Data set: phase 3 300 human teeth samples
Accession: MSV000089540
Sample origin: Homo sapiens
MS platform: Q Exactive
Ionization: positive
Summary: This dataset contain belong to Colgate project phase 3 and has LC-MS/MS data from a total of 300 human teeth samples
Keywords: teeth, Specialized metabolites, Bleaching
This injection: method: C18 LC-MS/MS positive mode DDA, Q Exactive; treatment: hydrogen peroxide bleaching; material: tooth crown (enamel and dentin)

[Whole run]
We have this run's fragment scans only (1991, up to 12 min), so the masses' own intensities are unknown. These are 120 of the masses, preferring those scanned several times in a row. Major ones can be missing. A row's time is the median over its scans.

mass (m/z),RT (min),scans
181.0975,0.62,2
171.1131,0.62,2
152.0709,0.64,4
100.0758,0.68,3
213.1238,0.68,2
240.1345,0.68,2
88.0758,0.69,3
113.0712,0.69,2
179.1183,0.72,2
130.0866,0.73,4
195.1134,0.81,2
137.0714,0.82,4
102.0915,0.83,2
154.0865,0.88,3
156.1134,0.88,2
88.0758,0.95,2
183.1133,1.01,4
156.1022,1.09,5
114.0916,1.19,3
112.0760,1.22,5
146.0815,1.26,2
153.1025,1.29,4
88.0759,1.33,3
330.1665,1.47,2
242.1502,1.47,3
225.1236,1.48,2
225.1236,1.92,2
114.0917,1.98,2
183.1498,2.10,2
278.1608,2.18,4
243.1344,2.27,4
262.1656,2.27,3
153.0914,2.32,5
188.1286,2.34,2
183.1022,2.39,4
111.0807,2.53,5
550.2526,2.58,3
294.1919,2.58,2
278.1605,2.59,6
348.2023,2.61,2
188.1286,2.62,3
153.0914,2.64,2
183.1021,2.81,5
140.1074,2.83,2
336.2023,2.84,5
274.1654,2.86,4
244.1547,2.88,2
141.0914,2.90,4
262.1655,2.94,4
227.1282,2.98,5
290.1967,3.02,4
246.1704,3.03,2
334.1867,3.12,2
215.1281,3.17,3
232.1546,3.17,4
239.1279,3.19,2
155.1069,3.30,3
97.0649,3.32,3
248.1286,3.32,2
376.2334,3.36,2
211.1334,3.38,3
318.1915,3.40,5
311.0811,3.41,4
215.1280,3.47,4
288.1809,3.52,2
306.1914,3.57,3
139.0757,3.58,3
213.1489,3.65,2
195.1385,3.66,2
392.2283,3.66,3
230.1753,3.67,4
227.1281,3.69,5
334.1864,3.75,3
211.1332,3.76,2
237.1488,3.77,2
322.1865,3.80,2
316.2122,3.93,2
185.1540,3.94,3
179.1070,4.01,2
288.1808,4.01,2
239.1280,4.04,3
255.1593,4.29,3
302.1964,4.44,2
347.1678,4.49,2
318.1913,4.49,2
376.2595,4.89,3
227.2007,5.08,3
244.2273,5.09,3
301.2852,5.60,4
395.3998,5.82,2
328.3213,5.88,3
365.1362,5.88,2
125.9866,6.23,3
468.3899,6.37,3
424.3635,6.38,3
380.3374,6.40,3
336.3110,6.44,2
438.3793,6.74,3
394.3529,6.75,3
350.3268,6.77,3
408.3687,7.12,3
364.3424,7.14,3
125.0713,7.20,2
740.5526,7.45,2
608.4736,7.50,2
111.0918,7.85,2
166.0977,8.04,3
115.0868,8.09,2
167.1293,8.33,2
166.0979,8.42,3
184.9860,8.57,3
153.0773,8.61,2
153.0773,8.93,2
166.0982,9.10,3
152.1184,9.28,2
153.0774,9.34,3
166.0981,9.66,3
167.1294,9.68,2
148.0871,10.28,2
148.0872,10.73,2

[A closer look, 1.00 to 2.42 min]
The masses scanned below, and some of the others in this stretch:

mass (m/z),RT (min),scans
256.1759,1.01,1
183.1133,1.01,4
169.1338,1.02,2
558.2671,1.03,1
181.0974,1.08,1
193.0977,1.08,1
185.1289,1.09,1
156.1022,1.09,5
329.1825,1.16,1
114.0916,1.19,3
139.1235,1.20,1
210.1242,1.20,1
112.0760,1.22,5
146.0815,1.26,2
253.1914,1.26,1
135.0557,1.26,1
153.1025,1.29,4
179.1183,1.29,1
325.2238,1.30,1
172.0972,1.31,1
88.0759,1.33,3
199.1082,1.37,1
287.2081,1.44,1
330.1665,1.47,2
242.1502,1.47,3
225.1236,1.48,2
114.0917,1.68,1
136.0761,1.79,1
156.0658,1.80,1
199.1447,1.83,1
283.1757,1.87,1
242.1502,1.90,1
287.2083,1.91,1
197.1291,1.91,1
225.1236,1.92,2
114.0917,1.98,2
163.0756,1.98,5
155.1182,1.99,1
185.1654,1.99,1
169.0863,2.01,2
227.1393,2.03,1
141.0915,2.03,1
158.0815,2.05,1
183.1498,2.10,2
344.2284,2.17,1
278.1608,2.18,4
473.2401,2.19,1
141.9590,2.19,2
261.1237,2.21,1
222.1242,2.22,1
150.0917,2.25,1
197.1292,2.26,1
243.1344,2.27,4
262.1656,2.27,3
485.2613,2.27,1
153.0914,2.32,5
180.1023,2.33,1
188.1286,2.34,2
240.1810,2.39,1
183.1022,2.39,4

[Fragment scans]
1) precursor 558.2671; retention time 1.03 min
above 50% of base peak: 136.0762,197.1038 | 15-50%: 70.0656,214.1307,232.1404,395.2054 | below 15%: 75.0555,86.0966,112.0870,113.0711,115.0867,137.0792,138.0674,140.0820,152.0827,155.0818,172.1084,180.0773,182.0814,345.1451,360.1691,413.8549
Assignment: Fragments: 214.1307 C8H16N5O2+, 197.1038 C8H13N4O2+, 136.0762 C8H10NO+. Likely formula C26H35N7O7 ([M+H]+, ion C26H36N7O7+).
Ranked candidates for C26H35N7O7 [M+H]+:
  N=C(N)NCCCC(NC(=O)CN)C(=O)NC(Cc1ccc(O)cc1)C(=O)NC(Cc1ccc(O)cc1)C(=O)O (in silico) (13%)
  other (87%)

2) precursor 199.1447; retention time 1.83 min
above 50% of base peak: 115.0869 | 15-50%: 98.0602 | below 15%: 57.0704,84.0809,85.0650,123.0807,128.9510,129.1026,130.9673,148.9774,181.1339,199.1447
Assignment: Peaks explained: 181.1339 C10H17N2O+, 129.1026 C6H13N2O+, 115.0869 C5H11N2O+, 98.0602 C5H8NO+, 85.0650 C5H9O+, 57.0704 C4H9+. Composition C10H19N2O2+; not identified further.

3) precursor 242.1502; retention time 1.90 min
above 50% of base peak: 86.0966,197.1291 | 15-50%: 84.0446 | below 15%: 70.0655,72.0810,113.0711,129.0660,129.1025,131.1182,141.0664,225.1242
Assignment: Neutral losses: CH3NO to 197.1291. Assigned ions: 197.1291 C10H17N2O2+, 86.0966 C5H12N+, 84.0446 C4H6NO+. [M+H]+ of C11H19N3O3; a weak lead is CC(C)CC1NC(=O)C(CCC(N)=O)NC1=O or something close to it.

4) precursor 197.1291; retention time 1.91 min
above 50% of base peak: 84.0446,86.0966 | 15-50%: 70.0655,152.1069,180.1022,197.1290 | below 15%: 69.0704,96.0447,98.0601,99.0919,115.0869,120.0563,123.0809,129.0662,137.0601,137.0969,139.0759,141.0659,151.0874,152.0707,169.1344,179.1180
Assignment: Assigned ions: 180.1022 C10H14NO2+, 152.1069 C9H14NO+, 123.0809 C8H11O+, 86.0966 C5H12N+, 84.0446 C4H6NO+, 70.0655 C4H8N+. Composition C10H17N2O2+; not identified further.

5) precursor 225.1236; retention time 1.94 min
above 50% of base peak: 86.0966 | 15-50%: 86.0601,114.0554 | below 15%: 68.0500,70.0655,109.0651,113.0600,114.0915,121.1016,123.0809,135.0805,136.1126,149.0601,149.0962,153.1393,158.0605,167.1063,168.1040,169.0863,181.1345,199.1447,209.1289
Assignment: Elutes with scan 3, and together they fit one molecule, C11H19N3O3, as [M+H]+ there and [M+H-NH3]+ here. The ion is then C11H17N2O3+.

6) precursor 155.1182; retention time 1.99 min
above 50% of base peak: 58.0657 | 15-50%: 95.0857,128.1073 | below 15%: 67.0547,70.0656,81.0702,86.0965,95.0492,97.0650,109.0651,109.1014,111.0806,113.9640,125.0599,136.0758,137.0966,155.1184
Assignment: Neutral losses: HCN to 128.1073. Peaks explained: 128.1073 C7H14NO+, 58.0657 C3H8N+. Likely formula C8H14N2O ([M+H]+, ion C8H15N2O+).

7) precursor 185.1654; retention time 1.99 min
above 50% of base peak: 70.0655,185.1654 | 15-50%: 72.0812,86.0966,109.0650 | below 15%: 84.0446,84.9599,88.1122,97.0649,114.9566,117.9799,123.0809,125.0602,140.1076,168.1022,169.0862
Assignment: Fragments: 140.1076 C8H14NO+, 97.0649 C6H9O+, 86.0966 C5H12N+, 84.0446 C4H6NO+, 72.0812 C4H10N+, 70.0655 C4H8N+. Composition C10H21N2O+; not identified further.

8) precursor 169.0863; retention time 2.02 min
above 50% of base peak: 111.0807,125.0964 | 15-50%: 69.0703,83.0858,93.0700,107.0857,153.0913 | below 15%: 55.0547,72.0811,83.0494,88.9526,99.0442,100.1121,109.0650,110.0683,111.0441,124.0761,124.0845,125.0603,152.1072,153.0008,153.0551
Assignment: Assigned ions: 125.0964 C8H13O+, 111.0807 C7H11O+, 107.0857 C8H11+, 93.0700 C7H9+. Composition C9H13O3+; not identified further.

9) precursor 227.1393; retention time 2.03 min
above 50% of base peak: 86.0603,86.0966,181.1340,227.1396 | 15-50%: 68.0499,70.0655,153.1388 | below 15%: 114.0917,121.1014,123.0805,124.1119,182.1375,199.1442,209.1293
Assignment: Fragment formulas: 86.0966 C5H12N+, 86.0603 C4H8NO+. Likely formula C11H18N2O3 ([M+H]+, ion C11H19N2O3+).
Ranked candidates for C11H18N2O3 [M+H]+:
  CC(C)CC1NC(=O)C2C(O)CCN2C1=O (27%)
  cyclo(L-Leu-L-4-Hyp), CC(C)CC1NC(=O)C2CC(O)CN2C1=O (12%)
  cyclo(2-Hydroxy-Pro-Leu), CC(C)CC1NC(=O)C2(O)CCCN2C1=O (9%)
  CCC(C)C1NC(=O)C2C(O)CCN2C1=O (6%)
  CC(C)CC1N=C(O)C2CCC(O)N2C1=O (6%)
  other (40%)

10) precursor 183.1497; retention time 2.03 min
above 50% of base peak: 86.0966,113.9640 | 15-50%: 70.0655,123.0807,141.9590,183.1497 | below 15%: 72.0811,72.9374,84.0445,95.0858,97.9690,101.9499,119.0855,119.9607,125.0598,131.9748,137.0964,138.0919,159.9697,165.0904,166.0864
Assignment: Fragments: 123.0807 C8H11O+, 86.0966 C5H12N+. Tentative composition C10H19N2O+. Much of the strong signal is not assigned to this ion.

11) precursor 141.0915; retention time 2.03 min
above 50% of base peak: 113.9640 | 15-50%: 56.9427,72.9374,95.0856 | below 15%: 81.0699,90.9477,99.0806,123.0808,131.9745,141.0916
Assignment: Neutral losses: C2H2O to 99.0806, CH2O2 to 95.0856. Fragments: 99.0806 C6H11O+, 95.0856 C7H11+. Likely formula C8H12O2 ([M+H]+, ion C8H13O2+). Much of the strong signal is not assigned to this ion.

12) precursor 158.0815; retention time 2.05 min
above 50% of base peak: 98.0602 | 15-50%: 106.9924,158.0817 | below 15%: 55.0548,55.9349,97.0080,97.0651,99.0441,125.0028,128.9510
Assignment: Neutral losses: C2H4O2 to 98.0602. Likely formula C7H11NO3 ([M+H]+, ion C7H12NO3+).

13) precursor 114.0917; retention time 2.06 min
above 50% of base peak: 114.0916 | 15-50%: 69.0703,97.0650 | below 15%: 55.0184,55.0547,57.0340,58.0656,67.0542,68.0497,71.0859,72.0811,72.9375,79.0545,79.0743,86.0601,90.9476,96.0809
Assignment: Neutral losses: NH3 to 97.0650, H2O to 96.0809, HNCO to 71.0859, CH3NO to 69.0703. Likely formula C6H11NO ([M+H]+, ion C6H12NO+).

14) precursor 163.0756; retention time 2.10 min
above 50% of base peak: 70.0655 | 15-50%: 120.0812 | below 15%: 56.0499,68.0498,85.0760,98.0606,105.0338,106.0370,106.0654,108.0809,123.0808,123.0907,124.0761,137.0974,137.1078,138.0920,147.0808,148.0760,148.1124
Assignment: Small ions: 123.0808 C8H11O+, 106.0654 C7H8N+, 85.0760 C4H9N2+, 70.0655 C4H8N+, 68.0498 C4H6N+.

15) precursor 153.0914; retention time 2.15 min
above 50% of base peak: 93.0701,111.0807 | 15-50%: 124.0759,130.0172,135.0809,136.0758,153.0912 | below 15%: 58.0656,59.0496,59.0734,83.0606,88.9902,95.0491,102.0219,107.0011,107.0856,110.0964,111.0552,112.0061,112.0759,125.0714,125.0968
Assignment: Assigned ions: 135.0809 C9H11O+, 111.0807 C7H11O+, 95.0491 C6H7O+, 93.0701 C7H9+. Composition C9H13O2+; not identified further.

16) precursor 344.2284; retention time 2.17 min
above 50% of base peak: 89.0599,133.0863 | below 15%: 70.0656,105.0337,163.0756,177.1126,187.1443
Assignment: Peaks explained: 177.1126 C8H17O4+, 163.0756 C10H11O2+, 133.0863 C6H13O3+, 89.0599 C4H9O2+. Best structure, with high confidence: heptaethylene glycol, OCCOCCOCCOCCOCCOCCOCCO (C14H30O8, [M+NH4]+).
Ranked candidates for C14H30O8 [M+NH4]+:
  heptaethylene glycol, OCCOCCOCCOCCOCCOCCOCCO (93%)
  other (7%)

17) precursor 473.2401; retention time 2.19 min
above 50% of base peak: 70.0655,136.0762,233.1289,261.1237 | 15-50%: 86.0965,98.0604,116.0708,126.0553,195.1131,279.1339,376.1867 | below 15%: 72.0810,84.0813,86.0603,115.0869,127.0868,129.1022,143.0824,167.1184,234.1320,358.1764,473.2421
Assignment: Fragment formulas: 261.1237 C14H17N2O3+, 233.1289 C13H17N2O2+, 136.0762 C8H10NO+, 70.0655 C4H8N+. Likely formula C24H32N4O6 ([M+H]+, ion C24H33N4O6+). Likely class: Polypeptides.
Ranked candidates for C24H32N4O6 [M+H]+:
  O=C(O)C1CCCN1C(=O)C(Cc1ccc(O)cc1)NC(=O)C1CCCN1C(=O)C1CCCN1 (in silico) (23%)
  other (77%)

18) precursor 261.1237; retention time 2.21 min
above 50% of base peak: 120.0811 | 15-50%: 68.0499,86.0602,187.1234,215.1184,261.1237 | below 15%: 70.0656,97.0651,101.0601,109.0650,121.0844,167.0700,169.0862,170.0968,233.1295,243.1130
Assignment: Fragment formulas: 215.1184 C13H15N2O+, 187.1234 C12H15N2+, 169.0862 C9H13O3+, 120.0811 C8H10N+, 86.0602 C4H8NO+, 68.0499 C4H6N+. Composition C14H17N2O3+; not identified further.

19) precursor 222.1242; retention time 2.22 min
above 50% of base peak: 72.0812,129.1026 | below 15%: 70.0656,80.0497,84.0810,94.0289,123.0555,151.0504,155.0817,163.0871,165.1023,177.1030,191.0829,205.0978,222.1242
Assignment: Peaks explained: 151.0504 C7H7N2O2+, 129.1026 C6H13N2O+, 72.0812 C4H10N+, 70.0656 C4H8N+. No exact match. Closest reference: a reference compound, O=C(NCC(=O)N1CCCC1)Nc1ccc2ccccc2c1 ([M+H]+ 298.1550), shifted by -76.0313 (-C6H4). Likely C11H15N3O2, observed as [M+H]+. The link is tentative.

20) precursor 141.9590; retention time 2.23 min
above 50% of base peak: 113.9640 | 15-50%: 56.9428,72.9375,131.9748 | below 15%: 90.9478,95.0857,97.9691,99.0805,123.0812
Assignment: Likely iron adduct ion: FeC3H4NO2+.

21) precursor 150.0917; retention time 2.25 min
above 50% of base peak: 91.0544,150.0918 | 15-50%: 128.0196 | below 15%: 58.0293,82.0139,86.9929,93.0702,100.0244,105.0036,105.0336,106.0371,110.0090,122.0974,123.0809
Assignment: Peaks explained: 123.0809 C8H11O+, 105.0336 C7H5O+, 91.0544 C7H7+, 58.0293 C2H4NO+. Composition C9H12NO+; not identified further. Likely class: Benzene and substituted derivatives.

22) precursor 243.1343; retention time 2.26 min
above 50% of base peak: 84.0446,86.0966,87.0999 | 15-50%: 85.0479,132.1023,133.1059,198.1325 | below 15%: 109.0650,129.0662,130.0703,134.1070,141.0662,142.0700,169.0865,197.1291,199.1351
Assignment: Fragment formulas: 132.1023 C6H14NO2+, 86.0966 C5H12N+, 84.0446 C4H6NO+. Composition C11H19N2O4+; not identified further.
Ranked candidates for C11H18N2O4 [M+H]+:
  Pyroglutamylleucine, CC(C)CC(NC(=O)C1CCC(=O)N1)C(=O)O (22%)
  PyroglutamylIsoleucine, CCC(C)C(NC(=O)C1CCC(=O)N1)C(=O)O (7%)
  other (71%)

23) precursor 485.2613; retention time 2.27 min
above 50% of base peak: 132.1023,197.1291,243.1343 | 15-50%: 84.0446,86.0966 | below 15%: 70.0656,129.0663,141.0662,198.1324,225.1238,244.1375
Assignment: Assigned ions: 243.1343 C11H19N2O4+, 197.1291 C10H17N2O2+, 132.1023 C6H14NO2+, 86.0966 C5H12N+. Tentative composition C22H37N4O8+.

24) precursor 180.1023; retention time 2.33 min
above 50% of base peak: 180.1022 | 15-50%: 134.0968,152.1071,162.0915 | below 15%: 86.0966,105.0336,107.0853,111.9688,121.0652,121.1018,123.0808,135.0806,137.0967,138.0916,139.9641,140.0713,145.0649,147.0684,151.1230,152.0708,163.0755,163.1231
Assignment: Fragments: 162.0915 C10H12NO+, 152.1071 C9H14NO+, 135.0806 C9H11O+, 134.0968 C9H12N+. Likely formula C10H13NO2 ([M+H]+, ion C10H14NO2+).

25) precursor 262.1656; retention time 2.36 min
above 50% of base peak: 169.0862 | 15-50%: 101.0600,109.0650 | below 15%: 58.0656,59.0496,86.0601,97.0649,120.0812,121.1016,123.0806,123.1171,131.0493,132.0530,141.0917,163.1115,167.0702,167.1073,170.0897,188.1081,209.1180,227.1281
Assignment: Assigned product ions: 169.0862 C9H13O3+, 123.0806 C8H11O+, 109.0650 C7H9O+, 101.0600 C5H9O2+. Likely formula C12H20O5 ([M+NH4]+, ion C12H24NO5+).

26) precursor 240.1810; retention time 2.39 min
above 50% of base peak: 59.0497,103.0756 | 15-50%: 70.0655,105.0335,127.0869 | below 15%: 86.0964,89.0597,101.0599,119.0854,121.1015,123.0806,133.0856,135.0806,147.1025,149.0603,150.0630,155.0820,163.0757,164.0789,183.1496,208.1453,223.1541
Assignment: Assigned ions: 147.1025 C7H15O3+, 121.1015 C9H13+, 103.0756 C5H11O2+, 101.0599 C5H9O2+, 89.0597 C4H9O2+, 59.0497 C3H7O+. Composition C10H26NO5+; not identified further.

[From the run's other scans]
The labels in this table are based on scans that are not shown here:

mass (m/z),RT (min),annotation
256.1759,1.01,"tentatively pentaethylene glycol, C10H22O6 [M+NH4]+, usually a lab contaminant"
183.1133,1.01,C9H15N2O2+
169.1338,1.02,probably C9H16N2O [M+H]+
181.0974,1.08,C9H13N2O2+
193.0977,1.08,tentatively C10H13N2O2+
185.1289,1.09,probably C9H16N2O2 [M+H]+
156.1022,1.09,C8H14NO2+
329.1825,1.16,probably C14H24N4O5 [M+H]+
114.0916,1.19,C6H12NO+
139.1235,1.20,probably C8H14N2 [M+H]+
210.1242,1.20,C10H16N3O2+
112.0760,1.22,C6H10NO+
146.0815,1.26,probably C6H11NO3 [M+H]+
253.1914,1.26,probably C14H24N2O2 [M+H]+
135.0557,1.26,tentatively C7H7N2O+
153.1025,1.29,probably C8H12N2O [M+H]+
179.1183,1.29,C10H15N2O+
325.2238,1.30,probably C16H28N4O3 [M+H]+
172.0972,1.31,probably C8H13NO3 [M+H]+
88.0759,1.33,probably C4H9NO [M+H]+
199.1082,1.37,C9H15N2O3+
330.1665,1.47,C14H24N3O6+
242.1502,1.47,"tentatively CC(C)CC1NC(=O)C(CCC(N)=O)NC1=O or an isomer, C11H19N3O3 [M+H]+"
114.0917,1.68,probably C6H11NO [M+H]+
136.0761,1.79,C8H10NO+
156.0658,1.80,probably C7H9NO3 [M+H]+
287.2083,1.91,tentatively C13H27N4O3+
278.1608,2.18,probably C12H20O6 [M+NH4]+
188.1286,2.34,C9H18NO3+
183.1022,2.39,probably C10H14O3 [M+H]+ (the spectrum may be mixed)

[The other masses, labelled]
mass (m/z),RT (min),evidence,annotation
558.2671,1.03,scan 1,probably C26H35N7O7 [M+H]+
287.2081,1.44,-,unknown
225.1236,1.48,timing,probably [M+H-NH3]+ of the molecule that gives 242.1502 (tentatively CC(C)CC1NC(=O)C(CCC(N)=O)NC1=O or an isomer)
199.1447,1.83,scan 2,C10H19N2O2+
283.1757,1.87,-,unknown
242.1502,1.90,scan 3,"tentatively CC(C)CC1NC(=O)C(CCC(N)=O)NC1=O or an isomer, C11H19N3O3 [M+H]+"
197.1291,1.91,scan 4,C10H17N2O2+
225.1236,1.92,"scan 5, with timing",probably [M+H-NH3]+ of the molecule that gives 242.1502 (tentatively CC(C)CC1NC(=O)C(CCC(N)=O)NC1=O or an isomer)
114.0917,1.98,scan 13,probably C6H11NO [M+H]+
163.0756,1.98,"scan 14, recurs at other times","unknown (perhaps background, or a peak's tail)"
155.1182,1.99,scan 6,probably C8H14N2O [M+H]+
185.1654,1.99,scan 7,C10H21N2O+
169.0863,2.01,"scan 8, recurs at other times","C9H13O3+ (perhaps background, or a peak's tail)"
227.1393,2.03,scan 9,probably C11H18N2O3 [M+H]+
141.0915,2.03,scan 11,probably C8H12O2 [M+H]+ (the spectrum may be mixed)
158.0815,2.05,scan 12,probably C7H11NO3 [M+H]+
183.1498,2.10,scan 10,tentatively C10H19N2O+ (the spectrum may be mixed)
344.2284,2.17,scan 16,"heptaethylene glycol, C14H30O8 [M+NH4]+, usually a lab contaminant"
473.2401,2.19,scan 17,probably C24H32N4O6 [M+H]+
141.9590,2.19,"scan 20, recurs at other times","probably an iron adduct ion (perhaps background, or a peak's tail)"
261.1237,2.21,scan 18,C14H17N2O3+
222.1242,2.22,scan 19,probably C11H15N3O2 [M+H]+
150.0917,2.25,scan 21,C9H12NO+
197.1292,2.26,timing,probably [M+NH4]+ of the molecule that gives 180.1023 (C10H13NO2)
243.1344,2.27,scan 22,C11H19N2O4+
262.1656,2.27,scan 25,probably C12H20O5 [M+NH4]+
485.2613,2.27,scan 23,tentatively C22H37N4O8+
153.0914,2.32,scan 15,C9H13O2+
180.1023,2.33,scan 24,probably C10H13NO2 [M+H]+
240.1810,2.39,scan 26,C10H26NO5+

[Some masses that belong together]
- At 1.47 min, 2 masses probably come from one molecule, tentatively CC(C)CC1NC(=O)C(CCC(N)=O)NC1=O or an isomer (C11H19N3O3): 242.1502 [M+H]+ and 225.1236 [M+H-NH3]+.
- At 1.90 min, 2 masses probably come from one molecule, tentatively CC(C)CC1NC(=O)C(CCC(N)=O)NC1=O or an isomer (C11H19N3O3): 242.1502 [M+H]+ and 225.1236 [M+H-NH3]+.
- At 2.33 min, 2 masses probably come from one molecule, C10H13NO2: 180.1023 [M+H]+ and 197.1292 [M+NH4]+.